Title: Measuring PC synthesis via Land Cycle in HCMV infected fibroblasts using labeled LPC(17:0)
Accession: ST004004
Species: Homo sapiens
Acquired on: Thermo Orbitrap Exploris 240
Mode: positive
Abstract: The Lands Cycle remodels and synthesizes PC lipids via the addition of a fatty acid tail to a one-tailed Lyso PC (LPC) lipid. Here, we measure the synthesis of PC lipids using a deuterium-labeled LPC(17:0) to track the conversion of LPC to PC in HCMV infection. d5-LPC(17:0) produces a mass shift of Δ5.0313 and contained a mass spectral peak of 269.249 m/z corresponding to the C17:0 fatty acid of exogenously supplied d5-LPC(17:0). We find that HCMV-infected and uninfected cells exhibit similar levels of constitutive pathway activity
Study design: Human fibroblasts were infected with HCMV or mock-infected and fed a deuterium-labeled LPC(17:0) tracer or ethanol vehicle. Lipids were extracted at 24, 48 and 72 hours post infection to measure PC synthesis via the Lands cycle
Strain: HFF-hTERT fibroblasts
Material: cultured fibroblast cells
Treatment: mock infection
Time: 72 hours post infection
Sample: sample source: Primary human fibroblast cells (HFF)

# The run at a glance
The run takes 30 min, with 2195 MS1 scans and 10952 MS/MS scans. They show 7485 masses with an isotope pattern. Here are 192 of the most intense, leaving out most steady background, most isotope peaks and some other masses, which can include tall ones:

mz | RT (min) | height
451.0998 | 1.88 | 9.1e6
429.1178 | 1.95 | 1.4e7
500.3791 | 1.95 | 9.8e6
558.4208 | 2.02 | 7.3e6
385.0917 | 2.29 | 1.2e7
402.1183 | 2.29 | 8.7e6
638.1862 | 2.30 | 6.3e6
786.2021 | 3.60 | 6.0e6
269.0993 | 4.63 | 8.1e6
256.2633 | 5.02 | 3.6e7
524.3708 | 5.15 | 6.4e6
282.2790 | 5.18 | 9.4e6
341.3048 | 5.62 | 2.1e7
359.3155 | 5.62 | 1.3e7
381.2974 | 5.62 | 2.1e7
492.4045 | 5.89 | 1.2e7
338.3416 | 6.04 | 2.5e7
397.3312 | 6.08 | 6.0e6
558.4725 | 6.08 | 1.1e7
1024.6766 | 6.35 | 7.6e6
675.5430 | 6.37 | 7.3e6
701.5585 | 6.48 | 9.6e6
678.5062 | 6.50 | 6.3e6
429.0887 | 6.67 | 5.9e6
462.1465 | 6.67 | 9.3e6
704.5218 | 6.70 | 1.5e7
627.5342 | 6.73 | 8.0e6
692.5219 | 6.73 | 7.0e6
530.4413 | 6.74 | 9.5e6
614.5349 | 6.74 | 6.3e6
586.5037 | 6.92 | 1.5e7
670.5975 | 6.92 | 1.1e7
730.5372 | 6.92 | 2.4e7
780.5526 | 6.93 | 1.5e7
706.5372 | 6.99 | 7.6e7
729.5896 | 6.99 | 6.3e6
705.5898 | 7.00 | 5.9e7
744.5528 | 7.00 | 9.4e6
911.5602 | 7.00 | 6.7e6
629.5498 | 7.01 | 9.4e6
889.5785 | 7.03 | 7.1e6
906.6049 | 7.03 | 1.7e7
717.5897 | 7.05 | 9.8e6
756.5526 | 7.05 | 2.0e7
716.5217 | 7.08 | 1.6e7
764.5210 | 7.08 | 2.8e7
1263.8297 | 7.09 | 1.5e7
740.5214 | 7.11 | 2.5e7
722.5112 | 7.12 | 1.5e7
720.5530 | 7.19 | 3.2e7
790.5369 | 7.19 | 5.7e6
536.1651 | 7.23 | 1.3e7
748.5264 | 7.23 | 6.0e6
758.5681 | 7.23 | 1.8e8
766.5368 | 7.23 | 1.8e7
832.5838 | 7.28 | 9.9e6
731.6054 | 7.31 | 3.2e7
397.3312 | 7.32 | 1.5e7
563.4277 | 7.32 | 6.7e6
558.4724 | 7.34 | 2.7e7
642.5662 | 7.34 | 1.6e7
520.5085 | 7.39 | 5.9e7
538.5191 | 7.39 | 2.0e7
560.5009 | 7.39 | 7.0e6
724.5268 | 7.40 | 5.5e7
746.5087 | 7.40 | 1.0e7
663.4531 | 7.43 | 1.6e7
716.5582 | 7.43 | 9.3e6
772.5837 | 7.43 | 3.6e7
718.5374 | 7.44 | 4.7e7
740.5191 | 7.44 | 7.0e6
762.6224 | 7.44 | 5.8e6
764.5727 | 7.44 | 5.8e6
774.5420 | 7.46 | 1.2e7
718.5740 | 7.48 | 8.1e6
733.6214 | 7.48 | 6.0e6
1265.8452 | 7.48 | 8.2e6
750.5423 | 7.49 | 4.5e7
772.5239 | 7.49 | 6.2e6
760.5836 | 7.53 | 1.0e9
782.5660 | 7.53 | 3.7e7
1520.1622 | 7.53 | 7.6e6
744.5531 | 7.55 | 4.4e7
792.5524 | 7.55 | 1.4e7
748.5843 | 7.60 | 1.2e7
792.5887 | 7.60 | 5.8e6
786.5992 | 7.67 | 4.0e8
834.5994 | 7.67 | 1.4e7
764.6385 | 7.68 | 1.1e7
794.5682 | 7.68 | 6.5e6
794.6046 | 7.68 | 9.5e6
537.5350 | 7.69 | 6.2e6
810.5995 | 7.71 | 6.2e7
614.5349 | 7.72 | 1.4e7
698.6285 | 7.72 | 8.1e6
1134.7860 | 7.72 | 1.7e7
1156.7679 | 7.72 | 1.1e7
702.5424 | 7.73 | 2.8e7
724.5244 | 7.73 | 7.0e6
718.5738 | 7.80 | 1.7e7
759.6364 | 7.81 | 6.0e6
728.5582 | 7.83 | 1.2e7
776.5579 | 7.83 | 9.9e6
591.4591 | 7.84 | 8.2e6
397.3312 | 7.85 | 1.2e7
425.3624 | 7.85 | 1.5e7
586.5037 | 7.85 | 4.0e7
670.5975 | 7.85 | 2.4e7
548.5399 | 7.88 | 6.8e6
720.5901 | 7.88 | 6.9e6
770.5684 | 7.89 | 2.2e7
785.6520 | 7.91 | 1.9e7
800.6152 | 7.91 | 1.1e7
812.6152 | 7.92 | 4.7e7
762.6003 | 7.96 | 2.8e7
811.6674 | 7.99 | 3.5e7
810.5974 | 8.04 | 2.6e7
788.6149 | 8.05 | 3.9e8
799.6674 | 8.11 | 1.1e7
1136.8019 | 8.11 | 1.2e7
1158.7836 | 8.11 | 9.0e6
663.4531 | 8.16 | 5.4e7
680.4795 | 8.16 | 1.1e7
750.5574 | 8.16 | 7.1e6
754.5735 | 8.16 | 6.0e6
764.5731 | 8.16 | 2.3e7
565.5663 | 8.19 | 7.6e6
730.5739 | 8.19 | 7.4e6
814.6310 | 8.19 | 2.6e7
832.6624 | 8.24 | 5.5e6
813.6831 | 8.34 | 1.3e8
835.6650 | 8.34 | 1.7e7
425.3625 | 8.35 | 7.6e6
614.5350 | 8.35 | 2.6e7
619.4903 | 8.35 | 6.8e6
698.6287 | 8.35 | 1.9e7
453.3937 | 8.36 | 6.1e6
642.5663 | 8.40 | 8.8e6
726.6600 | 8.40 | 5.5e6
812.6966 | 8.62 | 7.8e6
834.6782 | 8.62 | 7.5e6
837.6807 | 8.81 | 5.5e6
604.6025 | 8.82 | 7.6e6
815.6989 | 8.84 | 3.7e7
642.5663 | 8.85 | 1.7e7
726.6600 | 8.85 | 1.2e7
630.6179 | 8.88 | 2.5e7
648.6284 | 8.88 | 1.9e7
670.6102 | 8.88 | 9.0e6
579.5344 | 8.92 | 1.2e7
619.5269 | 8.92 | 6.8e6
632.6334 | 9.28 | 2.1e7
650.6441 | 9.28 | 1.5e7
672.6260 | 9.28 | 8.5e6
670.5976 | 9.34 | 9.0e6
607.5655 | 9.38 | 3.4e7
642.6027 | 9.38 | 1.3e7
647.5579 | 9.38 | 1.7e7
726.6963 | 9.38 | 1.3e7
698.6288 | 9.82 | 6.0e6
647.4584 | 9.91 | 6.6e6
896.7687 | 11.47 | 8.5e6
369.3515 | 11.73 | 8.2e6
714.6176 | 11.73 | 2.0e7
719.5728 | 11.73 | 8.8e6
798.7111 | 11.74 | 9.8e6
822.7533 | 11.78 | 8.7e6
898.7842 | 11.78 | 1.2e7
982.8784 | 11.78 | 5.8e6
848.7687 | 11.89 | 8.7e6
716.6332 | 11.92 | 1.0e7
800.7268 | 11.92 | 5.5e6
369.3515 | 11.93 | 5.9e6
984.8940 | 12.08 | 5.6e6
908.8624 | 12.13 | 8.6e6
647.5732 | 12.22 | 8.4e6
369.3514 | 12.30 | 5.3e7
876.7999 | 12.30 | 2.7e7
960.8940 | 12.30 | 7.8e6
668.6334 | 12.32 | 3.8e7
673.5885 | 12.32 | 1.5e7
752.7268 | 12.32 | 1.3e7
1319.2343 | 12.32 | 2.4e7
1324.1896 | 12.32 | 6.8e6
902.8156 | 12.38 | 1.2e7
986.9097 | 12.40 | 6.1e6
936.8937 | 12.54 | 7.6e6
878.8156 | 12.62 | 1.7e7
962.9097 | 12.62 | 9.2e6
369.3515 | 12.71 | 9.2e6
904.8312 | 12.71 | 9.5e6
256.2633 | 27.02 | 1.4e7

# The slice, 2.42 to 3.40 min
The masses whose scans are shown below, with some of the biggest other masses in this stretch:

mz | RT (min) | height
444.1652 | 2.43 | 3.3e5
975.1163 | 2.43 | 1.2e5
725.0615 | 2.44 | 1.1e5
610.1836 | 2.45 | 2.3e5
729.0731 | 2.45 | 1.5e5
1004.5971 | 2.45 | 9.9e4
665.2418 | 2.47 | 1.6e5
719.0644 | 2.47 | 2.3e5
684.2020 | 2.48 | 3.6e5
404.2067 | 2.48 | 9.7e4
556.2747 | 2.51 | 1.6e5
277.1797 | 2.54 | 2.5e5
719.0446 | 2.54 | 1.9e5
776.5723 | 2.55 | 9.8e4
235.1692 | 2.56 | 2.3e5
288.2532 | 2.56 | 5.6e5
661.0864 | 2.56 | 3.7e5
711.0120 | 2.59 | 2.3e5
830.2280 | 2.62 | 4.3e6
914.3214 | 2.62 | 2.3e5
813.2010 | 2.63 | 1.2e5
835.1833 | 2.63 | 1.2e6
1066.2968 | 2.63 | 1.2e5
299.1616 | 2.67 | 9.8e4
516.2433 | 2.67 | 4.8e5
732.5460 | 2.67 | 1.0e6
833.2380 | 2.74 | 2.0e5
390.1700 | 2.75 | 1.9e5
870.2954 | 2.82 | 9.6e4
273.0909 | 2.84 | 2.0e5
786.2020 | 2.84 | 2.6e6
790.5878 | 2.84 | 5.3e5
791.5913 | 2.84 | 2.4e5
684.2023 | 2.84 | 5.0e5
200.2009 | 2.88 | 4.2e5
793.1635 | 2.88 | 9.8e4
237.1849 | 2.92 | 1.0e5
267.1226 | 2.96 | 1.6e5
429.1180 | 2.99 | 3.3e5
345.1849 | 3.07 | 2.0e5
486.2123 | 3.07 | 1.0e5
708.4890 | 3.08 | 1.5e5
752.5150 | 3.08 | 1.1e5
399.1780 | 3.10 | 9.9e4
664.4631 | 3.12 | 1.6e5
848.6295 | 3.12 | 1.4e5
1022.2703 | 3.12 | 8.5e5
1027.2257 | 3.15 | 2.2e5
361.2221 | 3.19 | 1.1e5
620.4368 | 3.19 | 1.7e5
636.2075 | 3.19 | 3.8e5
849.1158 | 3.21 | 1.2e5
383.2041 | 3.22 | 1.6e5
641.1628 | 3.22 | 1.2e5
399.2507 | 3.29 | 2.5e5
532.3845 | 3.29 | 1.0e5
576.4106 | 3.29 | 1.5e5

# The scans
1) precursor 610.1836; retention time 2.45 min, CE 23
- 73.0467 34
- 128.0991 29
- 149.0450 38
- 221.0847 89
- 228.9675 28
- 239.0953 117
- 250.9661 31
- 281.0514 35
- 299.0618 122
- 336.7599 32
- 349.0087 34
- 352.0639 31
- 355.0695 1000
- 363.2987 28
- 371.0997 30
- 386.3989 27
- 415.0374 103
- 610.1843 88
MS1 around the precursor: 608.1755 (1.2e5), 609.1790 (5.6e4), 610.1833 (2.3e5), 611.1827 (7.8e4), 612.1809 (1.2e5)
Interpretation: Reads as siloxane background ion. Confidence 0.95.

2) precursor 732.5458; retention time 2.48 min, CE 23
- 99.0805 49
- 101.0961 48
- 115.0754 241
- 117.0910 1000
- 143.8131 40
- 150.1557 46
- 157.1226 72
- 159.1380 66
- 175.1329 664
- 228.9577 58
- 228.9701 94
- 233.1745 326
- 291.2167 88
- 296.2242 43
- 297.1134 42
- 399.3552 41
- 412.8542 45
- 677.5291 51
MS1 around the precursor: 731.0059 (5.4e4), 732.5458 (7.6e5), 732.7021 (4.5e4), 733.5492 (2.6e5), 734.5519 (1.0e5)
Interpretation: Likely PPG (12), CC(O)COC(C)COC(C)COC(C)COC(C)COC(C)COC(C)COC(C)COC(C)COC(C)COC(C)COC(C)CO (C36H74O13, [M+NH4]+). Confidence 0.88. Class: Organooxygen compounds.
Structure candidates for C36H74O13 [M+NH4]+, most likely first:
PPG (12), CC(O)COC(C)COC(C)COC(C)COC(C)COC(C)COC(C)COC(C)COC(C)COC(C)COC(C)COC(C)CO (88%)
none of these (12%)
Peak assignments:
291.2167 C15H31O5+
233.1745 C12H25O4+
175.1329 C9H19O3+
159.1380 C9H19O2+
157.1226 C9H17O2+
117.0910 C6H13O2+
115.0754 C6H11O2+
101.0961 C6H13O+
99.0805 C6H11O+

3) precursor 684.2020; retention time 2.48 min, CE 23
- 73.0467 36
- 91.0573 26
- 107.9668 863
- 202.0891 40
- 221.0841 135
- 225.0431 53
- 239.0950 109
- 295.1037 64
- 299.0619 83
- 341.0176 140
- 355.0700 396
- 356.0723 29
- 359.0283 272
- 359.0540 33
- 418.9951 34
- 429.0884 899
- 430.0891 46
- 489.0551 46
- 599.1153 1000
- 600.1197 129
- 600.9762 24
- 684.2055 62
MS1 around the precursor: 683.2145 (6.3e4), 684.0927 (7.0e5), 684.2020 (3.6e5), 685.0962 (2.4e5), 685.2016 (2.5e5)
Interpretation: Reads as siloxane background ion. A better scan would help confirm this. Confidence 0.93. The spectrum may be mixed.

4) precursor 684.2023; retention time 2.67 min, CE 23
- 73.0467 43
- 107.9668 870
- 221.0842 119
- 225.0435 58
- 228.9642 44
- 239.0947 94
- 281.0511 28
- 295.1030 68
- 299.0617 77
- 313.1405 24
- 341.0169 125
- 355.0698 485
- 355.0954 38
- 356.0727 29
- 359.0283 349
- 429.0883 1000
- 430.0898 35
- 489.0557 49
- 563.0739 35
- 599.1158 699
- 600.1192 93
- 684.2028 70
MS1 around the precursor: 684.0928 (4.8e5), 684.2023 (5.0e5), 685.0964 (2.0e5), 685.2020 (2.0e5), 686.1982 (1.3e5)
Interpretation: Reads as siloxane background ion. Confidence 0.95.

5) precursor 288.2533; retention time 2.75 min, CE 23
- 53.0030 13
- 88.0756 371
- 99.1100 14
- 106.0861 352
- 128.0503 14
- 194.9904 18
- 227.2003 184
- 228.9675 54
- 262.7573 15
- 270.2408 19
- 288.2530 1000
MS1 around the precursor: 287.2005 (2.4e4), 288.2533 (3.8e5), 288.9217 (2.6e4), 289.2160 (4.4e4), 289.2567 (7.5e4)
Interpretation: Lauryl diethanolamide, CCCCCCCCCCCC(=O)N(CCO)CCO or a close isomer (C16H33NO3, [M+H]+). Confidence 0.98. Class: Fatty Acyls.
Structure candidates for C16H33NO3 [M+H]+, most likely first:
Lauryl diethanolamide, CCCCCCCCCCCC(=O)N(CCO)CCO (16%)
none of these (84%)
Peak assignments:
288.2530 C16H34NO3+ precursor
227.2003 C14H27O2+ (loss of C2H7NO)
106.0861 C4H12NO2+
88.0756 C4H10NO+

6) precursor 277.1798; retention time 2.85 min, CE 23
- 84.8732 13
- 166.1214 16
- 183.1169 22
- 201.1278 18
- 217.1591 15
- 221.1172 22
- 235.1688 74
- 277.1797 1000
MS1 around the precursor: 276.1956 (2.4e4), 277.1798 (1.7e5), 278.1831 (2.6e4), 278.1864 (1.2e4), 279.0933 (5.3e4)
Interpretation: Composition C17H25O3+; not identified further. Confidence 0.98.
Peak assignments:
277.1797 C17H25O3+ precursor
235.1688 C15H23O2+ (loss of C2H2O)
221.1172 C13H17O3+ (loss of C4H8)
217.1591 C15H21O+ (loss of C2H4O2)
201.1278 C14H17O+ (loss of C3H8O2)
183.1169 C14H15+

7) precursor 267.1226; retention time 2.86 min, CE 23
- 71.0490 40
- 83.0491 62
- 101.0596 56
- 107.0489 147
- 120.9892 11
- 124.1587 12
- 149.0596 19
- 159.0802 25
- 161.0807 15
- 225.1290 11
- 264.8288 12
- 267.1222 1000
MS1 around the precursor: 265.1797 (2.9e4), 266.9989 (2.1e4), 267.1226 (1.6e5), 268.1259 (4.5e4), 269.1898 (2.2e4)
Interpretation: Composition C14H19O5+; not identified further. Confidence 0.99.
Peak assignments:
267.1222 C14H19O5+ precursor
161.0807 C7H13O4+
159.0802 C11H11O+
149.0596 C9H9O2+
107.0489 C7H7O+
101.0596 C5H9O2+
83.0491 C5H7O+
71.0490 C4H7O+

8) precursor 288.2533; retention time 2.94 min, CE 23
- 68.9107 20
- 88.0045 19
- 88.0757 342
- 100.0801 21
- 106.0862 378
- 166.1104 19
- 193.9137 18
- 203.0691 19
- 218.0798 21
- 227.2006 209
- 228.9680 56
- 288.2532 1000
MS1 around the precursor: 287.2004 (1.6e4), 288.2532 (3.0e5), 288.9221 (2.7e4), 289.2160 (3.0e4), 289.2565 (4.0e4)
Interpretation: Lauryl diethanolamide, CCCCCCCCCCCC(=O)N(CCO)CCO or a close isomer (C16H33NO3, [M+H]+). Confidence 0.97. Class: Fatty Acyls.
Structure candidates for C16H33NO3 [M+H]+, most likely first:
Lauryl diethanolamide, CCCCCCCCCCCC(=O)N(CCO)CCO (16%)
none of these (84%)
Peak assignments:
288.2532 C16H34NO3+ precursor
227.2006 C14H27O2+ (loss of C2H7NO)
106.0862 C4H12NO2+
88.0757 C4H10NO+

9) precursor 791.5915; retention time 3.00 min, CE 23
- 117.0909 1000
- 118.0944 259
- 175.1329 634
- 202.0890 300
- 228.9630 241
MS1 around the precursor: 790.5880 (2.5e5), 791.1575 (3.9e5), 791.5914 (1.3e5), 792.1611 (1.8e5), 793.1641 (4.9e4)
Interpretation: Tentatively CC(O)COC(C)COC(C)COC(C)COC(C)COC(C)COC(C)COC(C)COC(C)COC(C)COC(C)COC(C)COC(C)CO (C39H80O14, [M+NH4]+). What was isolated is the M+1 isotope of that ion. Confidence 0.67. The spectrum may be mixed.

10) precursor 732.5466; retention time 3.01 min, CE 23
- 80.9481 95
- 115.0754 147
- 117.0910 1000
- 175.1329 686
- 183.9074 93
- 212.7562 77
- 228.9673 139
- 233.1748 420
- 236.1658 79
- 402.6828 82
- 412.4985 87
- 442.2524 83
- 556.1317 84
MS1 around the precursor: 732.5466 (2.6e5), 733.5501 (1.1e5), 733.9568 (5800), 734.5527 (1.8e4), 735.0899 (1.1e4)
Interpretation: Tentatively PPG (12), CC(O)COC(C)COC(C)COC(C)COC(C)COC(C)COC(C)COC(C)COC(C)COC(C)COC(C)COC(C)CO (C36H74O13, [M+NH4]+). Confidence 0.66. Class: Organooxygen compounds.
Structure candidates for C36H74O13 [M+NH4]+, most likely first:
PPG (12), CC(O)COC(C)COC(C)COC(C)COC(C)COC(C)COC(C)COC(C)COC(C)COC(C)COC(C)COC(C)CO (66%)
none of these (34%)
Peak assignments:
233.1748 C12H25O4+
175.1329 C9H19O3+
117.0910 C6H13O2+
115.0754 C6H11O2+

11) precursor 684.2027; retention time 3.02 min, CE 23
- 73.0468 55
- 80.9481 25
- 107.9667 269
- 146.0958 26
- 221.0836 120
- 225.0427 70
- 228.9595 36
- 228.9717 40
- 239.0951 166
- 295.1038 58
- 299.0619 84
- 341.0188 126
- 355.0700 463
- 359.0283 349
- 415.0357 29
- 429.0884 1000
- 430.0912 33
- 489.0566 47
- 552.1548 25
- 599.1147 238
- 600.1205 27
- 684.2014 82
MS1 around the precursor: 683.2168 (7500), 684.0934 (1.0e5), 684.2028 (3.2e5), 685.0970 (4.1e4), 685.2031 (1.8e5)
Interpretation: Reads as siloxane background ion. Confidence 0.95.

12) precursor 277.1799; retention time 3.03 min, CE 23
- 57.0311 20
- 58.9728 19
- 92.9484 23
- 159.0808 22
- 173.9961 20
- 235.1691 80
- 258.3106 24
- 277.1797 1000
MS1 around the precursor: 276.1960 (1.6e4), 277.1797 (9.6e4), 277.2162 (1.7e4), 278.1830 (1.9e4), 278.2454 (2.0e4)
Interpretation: Ion formula probably C17H25O3+.

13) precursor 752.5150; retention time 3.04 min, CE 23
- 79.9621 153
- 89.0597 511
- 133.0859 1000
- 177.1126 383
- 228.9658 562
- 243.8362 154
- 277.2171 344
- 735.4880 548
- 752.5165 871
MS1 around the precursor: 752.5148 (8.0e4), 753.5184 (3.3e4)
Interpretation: [M+NH4]+ of C38H70O13; a weak lead is CC(C)(C)CC(C)(C)c1ccc(OCCOCCOCCOCCOCCOCCOCCOCCOCCOCCOCCOCCO)cc1 or something close to it. Confidence 0.50.
Structure candidates for C38H70O13 [M+NH4]+, most likely first:
CC(C)(C)CC(C)(C)c1ccc(OCCOCCOCCOCCOCCOCCOCCOCCOCCOCCOCCOCCO)cc1 (43%)
CCCCCCCCc1ccc(OCCOCCOCCOCCOCCOCCOCCOCCOCCOCCOCCOCCO)cc1 (32%)
none of these (25%)
Peak assignments:
752.5165 C38H74NO13+ precursor
735.4880 C38H71O13+ (loss of NH3)
177.1126 C8H17O4+
133.0859 C6H13O3+
89.0597 C4H9O2+

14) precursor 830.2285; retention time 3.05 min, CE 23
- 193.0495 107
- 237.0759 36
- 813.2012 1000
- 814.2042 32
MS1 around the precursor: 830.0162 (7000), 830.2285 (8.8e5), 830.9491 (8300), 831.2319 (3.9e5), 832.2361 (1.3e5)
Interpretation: Tentatively O=C1OCCOCCOC(=O)c2ccc(cc2)C(=O)OCCOC(=O)c2ccc(cc2)C(=O)OCCOC(=O)c2ccc(cc2)C(=O)OCCOC(=O)c2ccc1cc2 (C42H36O17, [M+NH4]+). Confidence 0.54.
Structure candidates for C42H36O17 [M+NH4]+, most likely first:
O=C1OCCOCCOC(=O)c2ccc(cc2)C(=O)OCCOC(=O)c2ccc(cc2)C(=O)OCCOC(=O)c2ccc(cc2)C(=O)OCCOC(=O)c2ccc1cc2 (54%)
none of these (46%)
Peak assignments:
813.2012 C42H37O17+ (loss of NH3)
193.0495 C10H9O4+

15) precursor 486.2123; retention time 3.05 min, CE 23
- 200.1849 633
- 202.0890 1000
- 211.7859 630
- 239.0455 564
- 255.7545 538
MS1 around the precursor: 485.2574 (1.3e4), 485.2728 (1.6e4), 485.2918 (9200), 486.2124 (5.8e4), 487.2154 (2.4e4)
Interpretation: Ion formula probably C26H32NO8+. Another ion of the same compound would help confirm this. Some main peaks are unassigned, so the spectrum may be mixed.

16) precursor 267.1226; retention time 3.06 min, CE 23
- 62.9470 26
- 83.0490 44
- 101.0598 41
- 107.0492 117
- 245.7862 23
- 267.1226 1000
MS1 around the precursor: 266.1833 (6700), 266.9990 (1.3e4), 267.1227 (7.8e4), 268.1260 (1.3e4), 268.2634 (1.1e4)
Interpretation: Composition C14H19O5+; not identified further. Confidence 0.94.
Structure candidates for C14H18O5 [M+H]+, most likely first:
Methyl 4,6-O-benzylidene-3-deoxy-a-glucopyranoside, COC1OC2COC(c3ccccc3)OC2CC1O (25%)
none of these (75%)
Peak assignments:
267.1226 C14H19O5+ precursor
107.0492 C7H7O+
101.0598 C5H9O2+
83.0490 C5H7O+

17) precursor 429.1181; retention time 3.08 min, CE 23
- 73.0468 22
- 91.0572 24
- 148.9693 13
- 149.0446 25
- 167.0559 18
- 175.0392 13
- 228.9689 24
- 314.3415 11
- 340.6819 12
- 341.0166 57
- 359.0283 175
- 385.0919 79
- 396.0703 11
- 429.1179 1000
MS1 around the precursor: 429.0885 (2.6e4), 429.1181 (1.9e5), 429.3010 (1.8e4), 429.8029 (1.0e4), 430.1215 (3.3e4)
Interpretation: Reads as siloxane background ion. Confidence 0.95.

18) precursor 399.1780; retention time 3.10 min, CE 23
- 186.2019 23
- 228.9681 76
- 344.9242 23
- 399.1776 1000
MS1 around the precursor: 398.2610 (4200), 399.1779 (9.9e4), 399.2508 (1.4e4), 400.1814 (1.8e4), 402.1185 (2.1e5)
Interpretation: Ion formula probably C18H32KO7+. Another ion of the same compound would help confirm this.

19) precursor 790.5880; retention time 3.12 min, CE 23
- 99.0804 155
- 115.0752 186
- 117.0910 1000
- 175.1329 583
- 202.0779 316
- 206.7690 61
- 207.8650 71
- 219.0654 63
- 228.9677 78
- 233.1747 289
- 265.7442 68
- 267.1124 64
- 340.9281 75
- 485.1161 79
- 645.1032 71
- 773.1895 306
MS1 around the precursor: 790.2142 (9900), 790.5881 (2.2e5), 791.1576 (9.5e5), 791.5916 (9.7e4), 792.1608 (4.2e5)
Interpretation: Tentatively CC(O)COC(C)COC(C)COC(C)COC(C)COC(C)COC(C)COC(C)COC(C)COC(C)COC(C)COC(C)COC(C)CO (C39H80O14, [M+NH4]+). Confidence 0.66. The spectrum may be mixed.
Structure candidates for C39H80O14 [M+NH4]+, most likely first:
CC(O)COC(C)COC(C)COC(C)COC(C)COC(C)COC(C)COC(C)COC(C)COC(C)COC(C)COC(C)COC(C)CO (66%)
none of these (34%)
Peak assignments:
233.1747 C12H25O4+
219.0654 C12H11O4+
202.0779 C16H10+•
175.1329 C9H19O3+
117.0910 C6H13O2+
115.0752 C6H11O2+
99.0804 C6H11O+

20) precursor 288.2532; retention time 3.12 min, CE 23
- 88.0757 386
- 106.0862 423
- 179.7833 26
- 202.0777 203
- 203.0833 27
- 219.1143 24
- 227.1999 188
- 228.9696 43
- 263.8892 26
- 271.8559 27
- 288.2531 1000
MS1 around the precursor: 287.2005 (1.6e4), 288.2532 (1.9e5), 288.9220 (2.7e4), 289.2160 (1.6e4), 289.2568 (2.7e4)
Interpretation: Lauryl diethanolamide, CCCCCCCCCCCC(=O)N(CCO)CCO or a close isomer (C16H33NO3, [M+H]+). Confidence 0.95. Class: Fatty Acyls.
Structure candidates for C16H33NO3 [M+H]+, most likely first:
Lauryl diethanolamide, CCCCCCCCCCCC(=O)N(CCO)CCO (15%)
none of these (85%)
Peak assignments:
288.2531 C16H34NO3+ precursor
227.1999 C14H27O2+ (loss of C2H7NO)
106.0862 C4H12NO2+
88.0757 C4H10NO+

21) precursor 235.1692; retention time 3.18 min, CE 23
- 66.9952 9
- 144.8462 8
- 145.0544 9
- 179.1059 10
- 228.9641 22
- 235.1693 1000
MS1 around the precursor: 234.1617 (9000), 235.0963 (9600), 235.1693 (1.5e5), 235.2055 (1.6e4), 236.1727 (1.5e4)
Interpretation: Ion formula probably C15H23O2+.

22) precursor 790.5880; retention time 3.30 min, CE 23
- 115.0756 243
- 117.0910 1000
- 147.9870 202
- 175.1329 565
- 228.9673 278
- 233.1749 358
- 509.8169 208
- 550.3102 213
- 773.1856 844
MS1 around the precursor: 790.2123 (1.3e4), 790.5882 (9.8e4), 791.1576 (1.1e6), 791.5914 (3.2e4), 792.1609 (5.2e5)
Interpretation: Ion formula probably C39H84NO14+. Confidence 0.90. Class: Organooxygen compounds. The spectrum may be mixed.
Peak assignments:
233.1749 C12H25O4+
175.1329 C9H19O3+
117.0910 C6H13O2+
115.0756 C6H11O2+

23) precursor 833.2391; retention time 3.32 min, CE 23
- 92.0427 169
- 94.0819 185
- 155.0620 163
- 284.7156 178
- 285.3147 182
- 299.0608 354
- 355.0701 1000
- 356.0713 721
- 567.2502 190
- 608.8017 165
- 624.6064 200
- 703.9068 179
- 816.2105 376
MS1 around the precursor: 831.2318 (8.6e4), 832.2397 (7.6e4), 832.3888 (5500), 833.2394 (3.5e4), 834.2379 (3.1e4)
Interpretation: Reads as siloxane background ion. A better scan would help confirm this. Confidence 0.93.

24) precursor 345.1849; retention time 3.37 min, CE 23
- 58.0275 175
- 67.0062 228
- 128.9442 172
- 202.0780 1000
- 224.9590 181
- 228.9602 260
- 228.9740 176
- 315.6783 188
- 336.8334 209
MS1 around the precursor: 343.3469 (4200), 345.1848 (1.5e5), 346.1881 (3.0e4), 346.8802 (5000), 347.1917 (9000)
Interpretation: Ion formula probably C24H25O2+. A better scan would help confirm this. Some main peaks are unassigned, so the spectrum may be mixed.

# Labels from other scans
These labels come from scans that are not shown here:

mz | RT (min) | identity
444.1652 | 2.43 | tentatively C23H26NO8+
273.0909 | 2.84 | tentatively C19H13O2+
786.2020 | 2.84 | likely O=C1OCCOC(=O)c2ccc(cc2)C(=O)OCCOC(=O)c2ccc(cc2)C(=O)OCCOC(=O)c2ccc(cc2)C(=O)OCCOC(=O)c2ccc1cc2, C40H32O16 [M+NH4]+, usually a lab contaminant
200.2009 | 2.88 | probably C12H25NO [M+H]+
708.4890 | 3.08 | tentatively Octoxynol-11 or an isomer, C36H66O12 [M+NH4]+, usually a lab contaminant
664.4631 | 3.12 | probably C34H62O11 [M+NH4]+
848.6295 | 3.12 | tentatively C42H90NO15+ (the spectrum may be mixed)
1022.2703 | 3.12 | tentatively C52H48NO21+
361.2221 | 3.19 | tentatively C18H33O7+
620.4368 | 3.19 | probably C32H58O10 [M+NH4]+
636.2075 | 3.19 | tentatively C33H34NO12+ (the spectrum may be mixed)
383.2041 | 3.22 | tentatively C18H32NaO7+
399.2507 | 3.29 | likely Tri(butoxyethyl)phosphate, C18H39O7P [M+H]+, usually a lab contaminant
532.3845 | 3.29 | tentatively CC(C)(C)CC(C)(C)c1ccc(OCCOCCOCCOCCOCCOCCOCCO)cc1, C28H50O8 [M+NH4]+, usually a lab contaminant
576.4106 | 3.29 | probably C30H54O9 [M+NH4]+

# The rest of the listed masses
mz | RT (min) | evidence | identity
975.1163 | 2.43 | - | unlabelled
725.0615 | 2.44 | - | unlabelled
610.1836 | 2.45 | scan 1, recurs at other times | probably a siloxane background ion (perhaps background, or a peak's tail)
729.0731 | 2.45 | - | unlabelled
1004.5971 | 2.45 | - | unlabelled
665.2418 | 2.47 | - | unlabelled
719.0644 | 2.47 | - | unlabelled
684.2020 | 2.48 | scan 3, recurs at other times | probably a siloxane background ion (perhaps background, or a peak's tail)
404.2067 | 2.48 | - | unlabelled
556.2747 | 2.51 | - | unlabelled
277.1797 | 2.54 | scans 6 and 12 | C17H25O3+
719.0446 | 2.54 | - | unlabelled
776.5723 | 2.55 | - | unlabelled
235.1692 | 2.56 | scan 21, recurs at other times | tentatively C15H23O2+ (perhaps background, or a peak's tail)
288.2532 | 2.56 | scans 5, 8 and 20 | Lauryl diethanolamide or an isomer, C16H33NO3 [M+H]+, usually a lab contaminant
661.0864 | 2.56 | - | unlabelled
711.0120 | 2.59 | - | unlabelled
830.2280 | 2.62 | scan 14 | tentatively O=C1OCCOCCOC(=O)c2ccc(cc2)C(=O)OCCOC(=O)c2ccc(cc2)C(=O)OCCOC(=O)c2ccc(cc2)C(=O)OCCOC(=O)c2ccc1cc2, C42H36O17 [M+NH4]+, usually a lab contaminant
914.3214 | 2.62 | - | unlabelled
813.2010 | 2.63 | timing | probably [M+H]+ of the molecule that gives 830.2280 (C42H36O17), usually a lab contaminant
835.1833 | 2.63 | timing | probably [M+Na]+ of the molecule that gives 830.2280 (C42H36O17), usually a lab contaminant
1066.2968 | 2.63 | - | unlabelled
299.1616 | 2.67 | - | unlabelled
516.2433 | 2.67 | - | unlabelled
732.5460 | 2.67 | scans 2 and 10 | likely PPG (12), C36H74O13 [M+NH4]+, usually a lab contaminant
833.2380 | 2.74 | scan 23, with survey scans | probably an isotope peak of 830.2280
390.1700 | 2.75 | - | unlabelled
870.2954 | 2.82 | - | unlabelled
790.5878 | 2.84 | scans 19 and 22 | tentatively CC(O)COC(C)COC(C)COC(C)COC(C)COC(C)COC(C)COC(C)COC(C)COC(C)COC(C)COC(C)COC(C)CO, C39H80O14 [M+NH4]+ (the spectrum may be mixed), usually a lab contaminant
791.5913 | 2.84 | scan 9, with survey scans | probably an isotope peak of 790.5878
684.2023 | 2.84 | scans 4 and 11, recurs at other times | probably a siloxane background ion (perhaps background, or a peak's tail)
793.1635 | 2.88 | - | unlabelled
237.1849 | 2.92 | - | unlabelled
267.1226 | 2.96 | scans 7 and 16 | C14H19O5+
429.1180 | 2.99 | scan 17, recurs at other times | probably a siloxane background ion (perhaps background, or a peak's tail)
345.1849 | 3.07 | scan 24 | tentatively C24H25O2+ (the spectrum may be mixed)
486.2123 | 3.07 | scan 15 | tentatively C26H32NO8+ (the spectrum may be mixed)
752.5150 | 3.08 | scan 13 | tentatively CC(C)(C)CC(C)(C)c1ccc(OCCOCCOCCOCCOCCOCCOCCOCCOCCOCCOCCOCCO)cc1 or an isomer, C38H70O13 [M+NH4]+, usually a lab contaminant
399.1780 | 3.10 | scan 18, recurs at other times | tentatively C18H32KO7+ (perhaps background, or a peak's tail)
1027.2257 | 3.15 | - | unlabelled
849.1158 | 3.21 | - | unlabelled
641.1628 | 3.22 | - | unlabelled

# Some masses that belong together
- At 2.62 min, 3 masses probably come from one molecule, tentatively O=C1OCCOCCOC(=O)c2ccc(cc2)C(=O)OCCOC(=O)c2ccc(cc2)C(=O)OCCOC(=O)c2ccc(cc2)C(=O)OCCOC(=O)c2ccc1cc2 (C42H36O17), usually a lab contaminant: 830.2280 [M+NH4]+, 813.2010 [M+H]+ and 835.1833 [M+Na]+.